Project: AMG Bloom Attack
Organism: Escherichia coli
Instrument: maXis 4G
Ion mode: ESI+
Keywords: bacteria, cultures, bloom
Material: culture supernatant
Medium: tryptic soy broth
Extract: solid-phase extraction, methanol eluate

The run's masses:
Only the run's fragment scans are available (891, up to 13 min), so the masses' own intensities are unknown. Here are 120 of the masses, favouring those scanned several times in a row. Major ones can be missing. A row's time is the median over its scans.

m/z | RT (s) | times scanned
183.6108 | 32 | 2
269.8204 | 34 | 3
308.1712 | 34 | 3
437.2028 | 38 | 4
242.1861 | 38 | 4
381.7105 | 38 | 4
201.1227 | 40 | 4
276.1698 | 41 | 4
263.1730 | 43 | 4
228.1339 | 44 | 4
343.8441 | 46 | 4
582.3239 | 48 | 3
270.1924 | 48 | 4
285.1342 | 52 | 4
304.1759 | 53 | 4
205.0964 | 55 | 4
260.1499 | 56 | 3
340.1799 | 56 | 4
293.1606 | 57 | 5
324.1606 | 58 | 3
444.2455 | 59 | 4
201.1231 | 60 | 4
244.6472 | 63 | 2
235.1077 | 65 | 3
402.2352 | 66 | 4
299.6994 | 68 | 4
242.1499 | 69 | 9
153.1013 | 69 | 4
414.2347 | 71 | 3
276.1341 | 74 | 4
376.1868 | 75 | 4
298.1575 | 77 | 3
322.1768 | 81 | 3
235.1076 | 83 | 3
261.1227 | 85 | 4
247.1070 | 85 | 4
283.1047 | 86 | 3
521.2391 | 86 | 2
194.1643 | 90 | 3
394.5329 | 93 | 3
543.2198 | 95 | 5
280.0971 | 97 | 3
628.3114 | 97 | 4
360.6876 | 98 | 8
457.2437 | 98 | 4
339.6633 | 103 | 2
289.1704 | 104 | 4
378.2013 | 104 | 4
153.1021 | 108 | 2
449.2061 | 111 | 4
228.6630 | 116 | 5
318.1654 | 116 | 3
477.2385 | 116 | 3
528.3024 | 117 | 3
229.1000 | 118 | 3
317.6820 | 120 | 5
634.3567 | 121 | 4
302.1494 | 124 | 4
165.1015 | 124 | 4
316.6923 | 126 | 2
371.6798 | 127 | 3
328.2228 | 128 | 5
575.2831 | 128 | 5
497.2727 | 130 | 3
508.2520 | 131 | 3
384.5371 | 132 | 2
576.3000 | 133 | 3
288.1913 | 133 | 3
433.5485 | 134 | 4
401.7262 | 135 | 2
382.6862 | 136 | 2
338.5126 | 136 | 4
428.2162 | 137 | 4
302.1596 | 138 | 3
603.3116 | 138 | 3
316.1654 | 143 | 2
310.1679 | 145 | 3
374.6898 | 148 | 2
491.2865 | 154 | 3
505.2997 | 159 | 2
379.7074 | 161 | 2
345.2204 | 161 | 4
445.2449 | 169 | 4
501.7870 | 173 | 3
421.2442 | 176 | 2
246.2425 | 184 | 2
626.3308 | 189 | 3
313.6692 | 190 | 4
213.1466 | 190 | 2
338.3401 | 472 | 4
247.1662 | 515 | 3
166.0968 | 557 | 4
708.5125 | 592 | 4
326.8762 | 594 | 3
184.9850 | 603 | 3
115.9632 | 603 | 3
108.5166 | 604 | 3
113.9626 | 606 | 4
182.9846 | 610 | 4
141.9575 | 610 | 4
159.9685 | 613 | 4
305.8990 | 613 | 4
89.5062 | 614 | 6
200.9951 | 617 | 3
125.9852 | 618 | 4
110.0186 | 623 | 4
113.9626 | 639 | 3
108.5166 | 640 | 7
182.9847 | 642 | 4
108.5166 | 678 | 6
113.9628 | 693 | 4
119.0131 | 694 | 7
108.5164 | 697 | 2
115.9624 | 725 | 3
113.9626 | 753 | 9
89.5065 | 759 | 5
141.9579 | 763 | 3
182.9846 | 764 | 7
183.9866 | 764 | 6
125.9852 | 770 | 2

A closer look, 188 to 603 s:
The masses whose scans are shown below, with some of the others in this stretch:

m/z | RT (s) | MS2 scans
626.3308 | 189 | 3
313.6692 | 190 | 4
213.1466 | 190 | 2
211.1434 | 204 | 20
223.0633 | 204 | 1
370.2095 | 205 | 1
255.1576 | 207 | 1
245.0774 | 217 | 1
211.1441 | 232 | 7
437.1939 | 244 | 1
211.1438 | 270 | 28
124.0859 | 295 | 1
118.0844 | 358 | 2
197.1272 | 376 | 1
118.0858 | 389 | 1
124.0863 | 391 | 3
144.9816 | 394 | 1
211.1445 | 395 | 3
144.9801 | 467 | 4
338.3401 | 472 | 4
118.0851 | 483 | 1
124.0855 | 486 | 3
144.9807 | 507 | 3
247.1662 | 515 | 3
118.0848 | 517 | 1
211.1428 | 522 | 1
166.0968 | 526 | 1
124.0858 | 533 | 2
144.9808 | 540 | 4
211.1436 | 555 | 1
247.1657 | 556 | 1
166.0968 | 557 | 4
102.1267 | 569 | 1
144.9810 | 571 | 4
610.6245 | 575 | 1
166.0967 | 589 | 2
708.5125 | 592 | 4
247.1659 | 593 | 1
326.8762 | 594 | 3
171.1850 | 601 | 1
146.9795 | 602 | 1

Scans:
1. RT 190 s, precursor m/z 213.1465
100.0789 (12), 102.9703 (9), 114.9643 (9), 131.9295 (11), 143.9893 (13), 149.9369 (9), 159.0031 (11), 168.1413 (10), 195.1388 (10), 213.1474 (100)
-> Tentative composition C10H22NaO3+. This ion alone may not settle the call.

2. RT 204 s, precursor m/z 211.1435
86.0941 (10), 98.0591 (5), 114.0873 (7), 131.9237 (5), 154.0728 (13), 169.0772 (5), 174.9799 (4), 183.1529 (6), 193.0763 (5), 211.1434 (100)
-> Tentatively Cyclo(proline-leucine), CC(C)CC1NC(=O)C2CCCN2C1=O or a related isomer (C11H18N2O2, [M+H]+).

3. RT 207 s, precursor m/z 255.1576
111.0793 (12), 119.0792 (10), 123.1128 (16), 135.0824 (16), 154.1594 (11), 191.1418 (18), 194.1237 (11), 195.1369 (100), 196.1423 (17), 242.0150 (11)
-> Tentative composition C14H23O4+. A better scan would help confirm this. (p = 0.79).
Fragment ions: m/z 111.0793 C7H11O+ loss of C7H12O3; m/z 191.1418 C13H19O+ loss of CH2O2 + H2O; m/z 195.1369 C12H19O2+ loss of C2H4O2

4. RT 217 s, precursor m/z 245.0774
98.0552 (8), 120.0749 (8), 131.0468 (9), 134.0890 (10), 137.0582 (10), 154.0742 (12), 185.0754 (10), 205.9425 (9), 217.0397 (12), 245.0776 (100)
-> Ion formula C12H14NaO4+; adduct and structure open. This ion alone may not settle the call.

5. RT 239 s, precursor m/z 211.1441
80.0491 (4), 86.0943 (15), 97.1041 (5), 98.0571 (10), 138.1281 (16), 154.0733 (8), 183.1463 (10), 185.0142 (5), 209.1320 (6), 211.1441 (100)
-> Tentatively Cyclo(proline-leucine), CC(C)CC1NC(=O)C2CCCN2C1=O or a related isomer (C11H18N2O2, [M+H]+).

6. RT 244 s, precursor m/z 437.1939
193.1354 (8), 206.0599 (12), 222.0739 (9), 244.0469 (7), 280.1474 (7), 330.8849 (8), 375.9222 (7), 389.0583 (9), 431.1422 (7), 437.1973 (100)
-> Tentative composition C24H30NaO6+. This ion alone may not settle the call.

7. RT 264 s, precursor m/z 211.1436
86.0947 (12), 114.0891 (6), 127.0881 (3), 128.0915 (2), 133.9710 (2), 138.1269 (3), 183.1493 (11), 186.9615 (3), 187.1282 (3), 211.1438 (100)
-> Tentatively Cyclo(proline-leucine), CC(C)CC1NC(=O)C2CCCN2C1=O or a related isomer (C11H18N2O2, [M+H]+).

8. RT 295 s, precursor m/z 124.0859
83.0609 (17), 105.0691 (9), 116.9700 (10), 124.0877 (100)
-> Tentative composition C6H10N3+. A better scan would help confirm this.

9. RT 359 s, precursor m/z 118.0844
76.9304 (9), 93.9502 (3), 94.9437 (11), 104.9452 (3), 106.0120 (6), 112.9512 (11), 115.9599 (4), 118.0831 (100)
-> Likely inorganic or metal-containing ion. A better scan would help confirm this. (p = 0.71)

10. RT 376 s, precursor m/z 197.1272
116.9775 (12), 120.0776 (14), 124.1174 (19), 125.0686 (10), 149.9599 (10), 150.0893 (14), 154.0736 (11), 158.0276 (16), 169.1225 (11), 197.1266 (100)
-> Tentative composition C10H17N2O2+. A better scan would help confirm this.

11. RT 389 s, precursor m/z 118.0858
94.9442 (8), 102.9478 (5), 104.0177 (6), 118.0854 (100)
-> Tentative composition C5H12NO2+. A better scan would help confirm this.

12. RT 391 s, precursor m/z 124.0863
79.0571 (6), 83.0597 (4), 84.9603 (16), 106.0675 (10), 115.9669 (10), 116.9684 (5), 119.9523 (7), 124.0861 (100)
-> Ion formula C6H10N3+; adduct and structure open. A better scan would help confirm this.

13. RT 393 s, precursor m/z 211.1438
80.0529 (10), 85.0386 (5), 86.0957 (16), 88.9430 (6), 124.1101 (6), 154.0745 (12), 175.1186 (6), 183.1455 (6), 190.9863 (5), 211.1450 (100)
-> Ion formula C11H19N2O2+; adduct and structure open. A better scan would help confirm this.

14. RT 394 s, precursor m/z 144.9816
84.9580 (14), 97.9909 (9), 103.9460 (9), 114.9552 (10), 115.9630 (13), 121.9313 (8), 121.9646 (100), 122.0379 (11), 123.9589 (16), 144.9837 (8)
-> Tentative composition C5H2N2NaS+. A better scan would help confirm this. Much of the strong signal is not assigned to this ion.

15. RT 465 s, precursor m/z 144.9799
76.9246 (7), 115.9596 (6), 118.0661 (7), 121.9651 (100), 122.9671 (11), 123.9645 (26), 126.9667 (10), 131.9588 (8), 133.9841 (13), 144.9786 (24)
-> Likely inorganic or metal-containing ion. (p = 0.80)

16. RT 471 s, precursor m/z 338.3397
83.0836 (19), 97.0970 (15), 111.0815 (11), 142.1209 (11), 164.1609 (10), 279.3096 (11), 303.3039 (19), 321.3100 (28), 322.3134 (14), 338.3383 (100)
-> Tentative composition C22H44NO+.

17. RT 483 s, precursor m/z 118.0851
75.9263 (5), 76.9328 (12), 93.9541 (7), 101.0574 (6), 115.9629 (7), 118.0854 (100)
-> Tentative composition C5H12NO2+. A better scan would help confirm this.

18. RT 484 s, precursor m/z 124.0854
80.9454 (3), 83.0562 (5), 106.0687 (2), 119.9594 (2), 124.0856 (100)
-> Tentative composition C4H11N3Na+. A better scan would help confirm this.

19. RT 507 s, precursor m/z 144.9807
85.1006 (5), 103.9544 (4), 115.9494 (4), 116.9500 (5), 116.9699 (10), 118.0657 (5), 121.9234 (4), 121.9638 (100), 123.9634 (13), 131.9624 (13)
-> Tentative composition C2H7ClO3P+. A better scan would help confirm this. Much of the strong signal is not assigned to this ion.

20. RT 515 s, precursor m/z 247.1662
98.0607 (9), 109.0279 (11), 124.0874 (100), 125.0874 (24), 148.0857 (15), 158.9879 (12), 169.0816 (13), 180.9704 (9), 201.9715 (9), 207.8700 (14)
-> Tentative composition C12H19N6+. A better scan would help confirm this. (p = 0.86).
Fragment ions: m/z 124.0874 C6H10N3+ loss of C6H9N3; m/z 148.0857 C8H10N3+ loss of C4H9N3

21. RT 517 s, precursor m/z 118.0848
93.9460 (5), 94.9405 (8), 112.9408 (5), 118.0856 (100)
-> Likely inorganic or metal-containing ion. A better scan would help confirm this. (p = 0.74)

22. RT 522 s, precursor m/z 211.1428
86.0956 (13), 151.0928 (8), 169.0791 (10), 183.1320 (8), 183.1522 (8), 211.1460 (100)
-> Tentative composition C11H19N2O2+. A better scan would help confirm this.

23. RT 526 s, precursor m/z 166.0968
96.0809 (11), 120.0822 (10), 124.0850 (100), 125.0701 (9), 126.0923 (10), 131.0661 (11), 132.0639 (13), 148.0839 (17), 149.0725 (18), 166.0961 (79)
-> Likely formula C8H11N3O ([M+H]+, ion C8H12N3O+). A better scan would help confirm this. (p = 0.81).
Fragment ions: m/z 96.0809 C6H10N+ loss of C2H2N2O; m/z 124.0850 C6H10N3+ loss of C2H2O; m/z 125.0701 C6H9N2O+ loss of C2H3N; m/z 166.0961 precursor

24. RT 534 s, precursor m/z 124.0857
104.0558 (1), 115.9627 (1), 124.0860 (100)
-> Ion formula C6H10N3+; adduct and structure open. A better scan would help confirm this.

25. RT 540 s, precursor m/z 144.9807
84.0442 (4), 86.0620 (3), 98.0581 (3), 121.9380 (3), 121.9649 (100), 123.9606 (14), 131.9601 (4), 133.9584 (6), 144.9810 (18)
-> Likely inorganic or metal-containing ion. (p = 0.80)

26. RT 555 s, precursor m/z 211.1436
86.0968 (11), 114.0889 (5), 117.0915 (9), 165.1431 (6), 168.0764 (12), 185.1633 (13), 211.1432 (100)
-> Ion formula C11H19N2O2+; adduct and structure open. A better scan would help confirm this.

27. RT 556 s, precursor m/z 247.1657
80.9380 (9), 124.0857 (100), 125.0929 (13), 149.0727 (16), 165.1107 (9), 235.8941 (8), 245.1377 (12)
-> Ion formula C12H19N6+; adduct and structure open. A better scan would help confirm this. (p = 0.97).
Fragment ions: m/z 124.0857 C6H10N3+ loss of C6H9N3

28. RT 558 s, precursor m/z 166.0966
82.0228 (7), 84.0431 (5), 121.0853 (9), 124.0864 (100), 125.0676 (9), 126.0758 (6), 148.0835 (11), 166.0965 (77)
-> Likely formula C8H11N3O ([M+H]+, ion C8H12N3O+). A better scan would help confirm this. (p = 0.91).
Structure candidates for C8H11N3O [M+H]+, most likely first: 0.07 CC(=O)Nc1cnc(C)nc1C (in silico); 0.06 N-(2,5-dimethylpyrimidin-4-yl)acetamide, CC(=O)Nc1nc(C)ncc1C (in silico); 0.05 N-(4,6-dimethylpyrimidin-2-yl)acetamide, CC(=O)Nc1nc(C)cc(C)n1; 0.05 1-(4,6-dimethyl-1,3,5-triazin-2-yl)propan-2-one, CC(=O)Cc1nc(C)nc(C)n1; 0.77 none of these
Fragment ions: m/z 84.0431 C4H6NO+ loss of C4H6N2; m/z 124.0864 C6H10N3+ loss of C2H2O; m/z 166.0965 precursor

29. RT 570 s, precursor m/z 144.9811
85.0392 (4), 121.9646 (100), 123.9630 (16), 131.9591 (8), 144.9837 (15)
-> Likely inorganic or metal-containing ion. (p = 0.80)

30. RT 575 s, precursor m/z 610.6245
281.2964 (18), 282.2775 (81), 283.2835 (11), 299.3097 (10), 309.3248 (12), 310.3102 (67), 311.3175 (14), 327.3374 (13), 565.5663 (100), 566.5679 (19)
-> Tentative composition C38H80N3O2+. This ion alone may not settle the call. (p = 0.81).
Fragment ions: m/z 281.2964 C18H37N2+; m/z 282.2775 C18H36NO+; m/z 309.3248 C20H41N2+; m/z 310.3102 C20H40NO+; m/z 327.3374 C20H43N2O+; m/z 565.5663 C36H73N2O2+ loss of C2H7N

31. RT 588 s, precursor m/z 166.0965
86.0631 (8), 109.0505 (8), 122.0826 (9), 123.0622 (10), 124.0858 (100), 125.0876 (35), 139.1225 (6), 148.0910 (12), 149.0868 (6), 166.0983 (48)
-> Likely formula C8H11N3O ([M+H]+, ion C8H12N3O+). A better scan would help confirm this. (p = 0.90).
Fragment ions: m/z 124.0858 C6H10N3+ loss of C2H2O; m/z 166.0983 precursor

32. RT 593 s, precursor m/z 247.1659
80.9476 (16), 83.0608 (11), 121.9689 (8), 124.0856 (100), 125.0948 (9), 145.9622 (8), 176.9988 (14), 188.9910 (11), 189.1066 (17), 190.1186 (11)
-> Ion formula C12H19N6+; adduct and structure open. A better scan would help confirm this. (p = 0.97).
Fragment ions: m/z 83.0608 C4H7N2+ loss of C8H12N4; m/z 124.0856 C6H10N3+ loss of C6H9N3

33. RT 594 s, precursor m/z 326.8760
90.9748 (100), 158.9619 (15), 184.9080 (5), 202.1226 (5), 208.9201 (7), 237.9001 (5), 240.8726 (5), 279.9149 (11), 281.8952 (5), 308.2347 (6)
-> Likely salt cluster ion: C2H6O6Cl2Na4K+. A better scan would help confirm this. (p = 0.92)

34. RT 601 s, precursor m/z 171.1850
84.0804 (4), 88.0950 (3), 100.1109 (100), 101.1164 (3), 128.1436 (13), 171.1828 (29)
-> Likely formula C10H22N2 ([M+H]+, ion C10H23N2+). (p = 0.85).
Fragment ions: m/z 100.1109 C6H14N+ loss of C4H9N; m/z 128.1436 C8H18N+ loss of C2H5N

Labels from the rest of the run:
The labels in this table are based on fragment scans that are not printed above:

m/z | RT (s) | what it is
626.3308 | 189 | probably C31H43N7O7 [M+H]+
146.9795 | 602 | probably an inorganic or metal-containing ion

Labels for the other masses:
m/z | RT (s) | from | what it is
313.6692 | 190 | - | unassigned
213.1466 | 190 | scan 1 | tentatively C10H22NaO3+
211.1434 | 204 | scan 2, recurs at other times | tentatively Cyclo(proline-leucine) or an isomer, C11H18N2O2 [M+H]+ (perhaps background, or a peak's tail)
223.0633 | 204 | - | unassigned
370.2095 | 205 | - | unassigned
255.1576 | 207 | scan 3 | tentatively C14H23O4+
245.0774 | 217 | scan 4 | probably C12H14NaO4+
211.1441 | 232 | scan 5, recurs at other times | tentatively Cyclo(proline-leucine) or an isomer, C11H18N2O2 [M+H]+ (perhaps background, or a peak's tail)
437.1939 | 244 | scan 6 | tentatively C24H30NaO6+
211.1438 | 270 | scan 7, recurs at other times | tentatively Cyclo(proline-leucine) or an isomer, C11H18N2O2 [M+H]+ (perhaps background, or a peak's tail)
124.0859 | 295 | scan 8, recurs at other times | tentatively C6H10N3+ (perhaps background, or a peak's tail)
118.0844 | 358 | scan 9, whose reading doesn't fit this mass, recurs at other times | unassigned (perhaps background, or a peak's tail)
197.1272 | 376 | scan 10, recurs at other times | tentatively C10H17N2O2+ (perhaps background, or a peak's tail)
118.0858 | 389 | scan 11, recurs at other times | tentatively C5H12NO2+ (perhaps background, or a peak's tail)
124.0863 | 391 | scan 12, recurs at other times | probably C6H10N3+ (perhaps background, or a peak's tail)
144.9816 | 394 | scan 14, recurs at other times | tentatively C5H2N2NaS+ (the spectrum may be mixed) (perhaps background, or a peak's tail)
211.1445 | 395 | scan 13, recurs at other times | probably C11H19N2O2+ (perhaps background, or a peak's tail)
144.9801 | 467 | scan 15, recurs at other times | probably an inorganic or metal-containing ion (perhaps background, or a peak's tail)
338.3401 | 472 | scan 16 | tentatively C22H44NO+
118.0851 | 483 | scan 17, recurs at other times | tentatively C5H12NO2+ (perhaps background, or a peak's tail)
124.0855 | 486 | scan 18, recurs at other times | tentatively C4H11N3Na+ (perhaps background, or a peak's tail)
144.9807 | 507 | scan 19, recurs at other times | tentatively C2H7ClO3P+ (the spectrum may be mixed) (perhaps background, or a peak's tail)
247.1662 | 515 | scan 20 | tentatively C12H19N6+
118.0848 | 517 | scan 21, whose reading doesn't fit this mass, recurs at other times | unassigned (perhaps background, or a peak's tail)
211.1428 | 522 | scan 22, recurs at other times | tentatively C11H19N2O2+ (perhaps background, or a peak's tail)
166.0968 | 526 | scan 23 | probably C8H11N3O [M+H]+
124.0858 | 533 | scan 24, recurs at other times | probably C6H10N3+ (perhaps background, or a peak's tail)
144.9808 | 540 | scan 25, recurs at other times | probably an inorganic or metal-containing ion (perhaps background, or a peak's tail)
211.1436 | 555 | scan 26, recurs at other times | probably C11H19N2O2+ (perhaps background, or a peak's tail)
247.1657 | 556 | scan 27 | probably C12H19N6+
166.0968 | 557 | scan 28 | probably C8H11N3O [M+H]+
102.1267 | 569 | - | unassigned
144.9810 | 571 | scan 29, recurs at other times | probably an inorganic or metal-containing ion (perhaps background, or a peak's tail)
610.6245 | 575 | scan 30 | tentatively C38H80N3O2+
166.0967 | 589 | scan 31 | probably C8H11N3O [M+H]+
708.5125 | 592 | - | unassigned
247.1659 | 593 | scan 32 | probably C12H19N6+
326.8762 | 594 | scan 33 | probably a salt cluster ion
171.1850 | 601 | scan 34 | probably C10H22N2 [M+H]+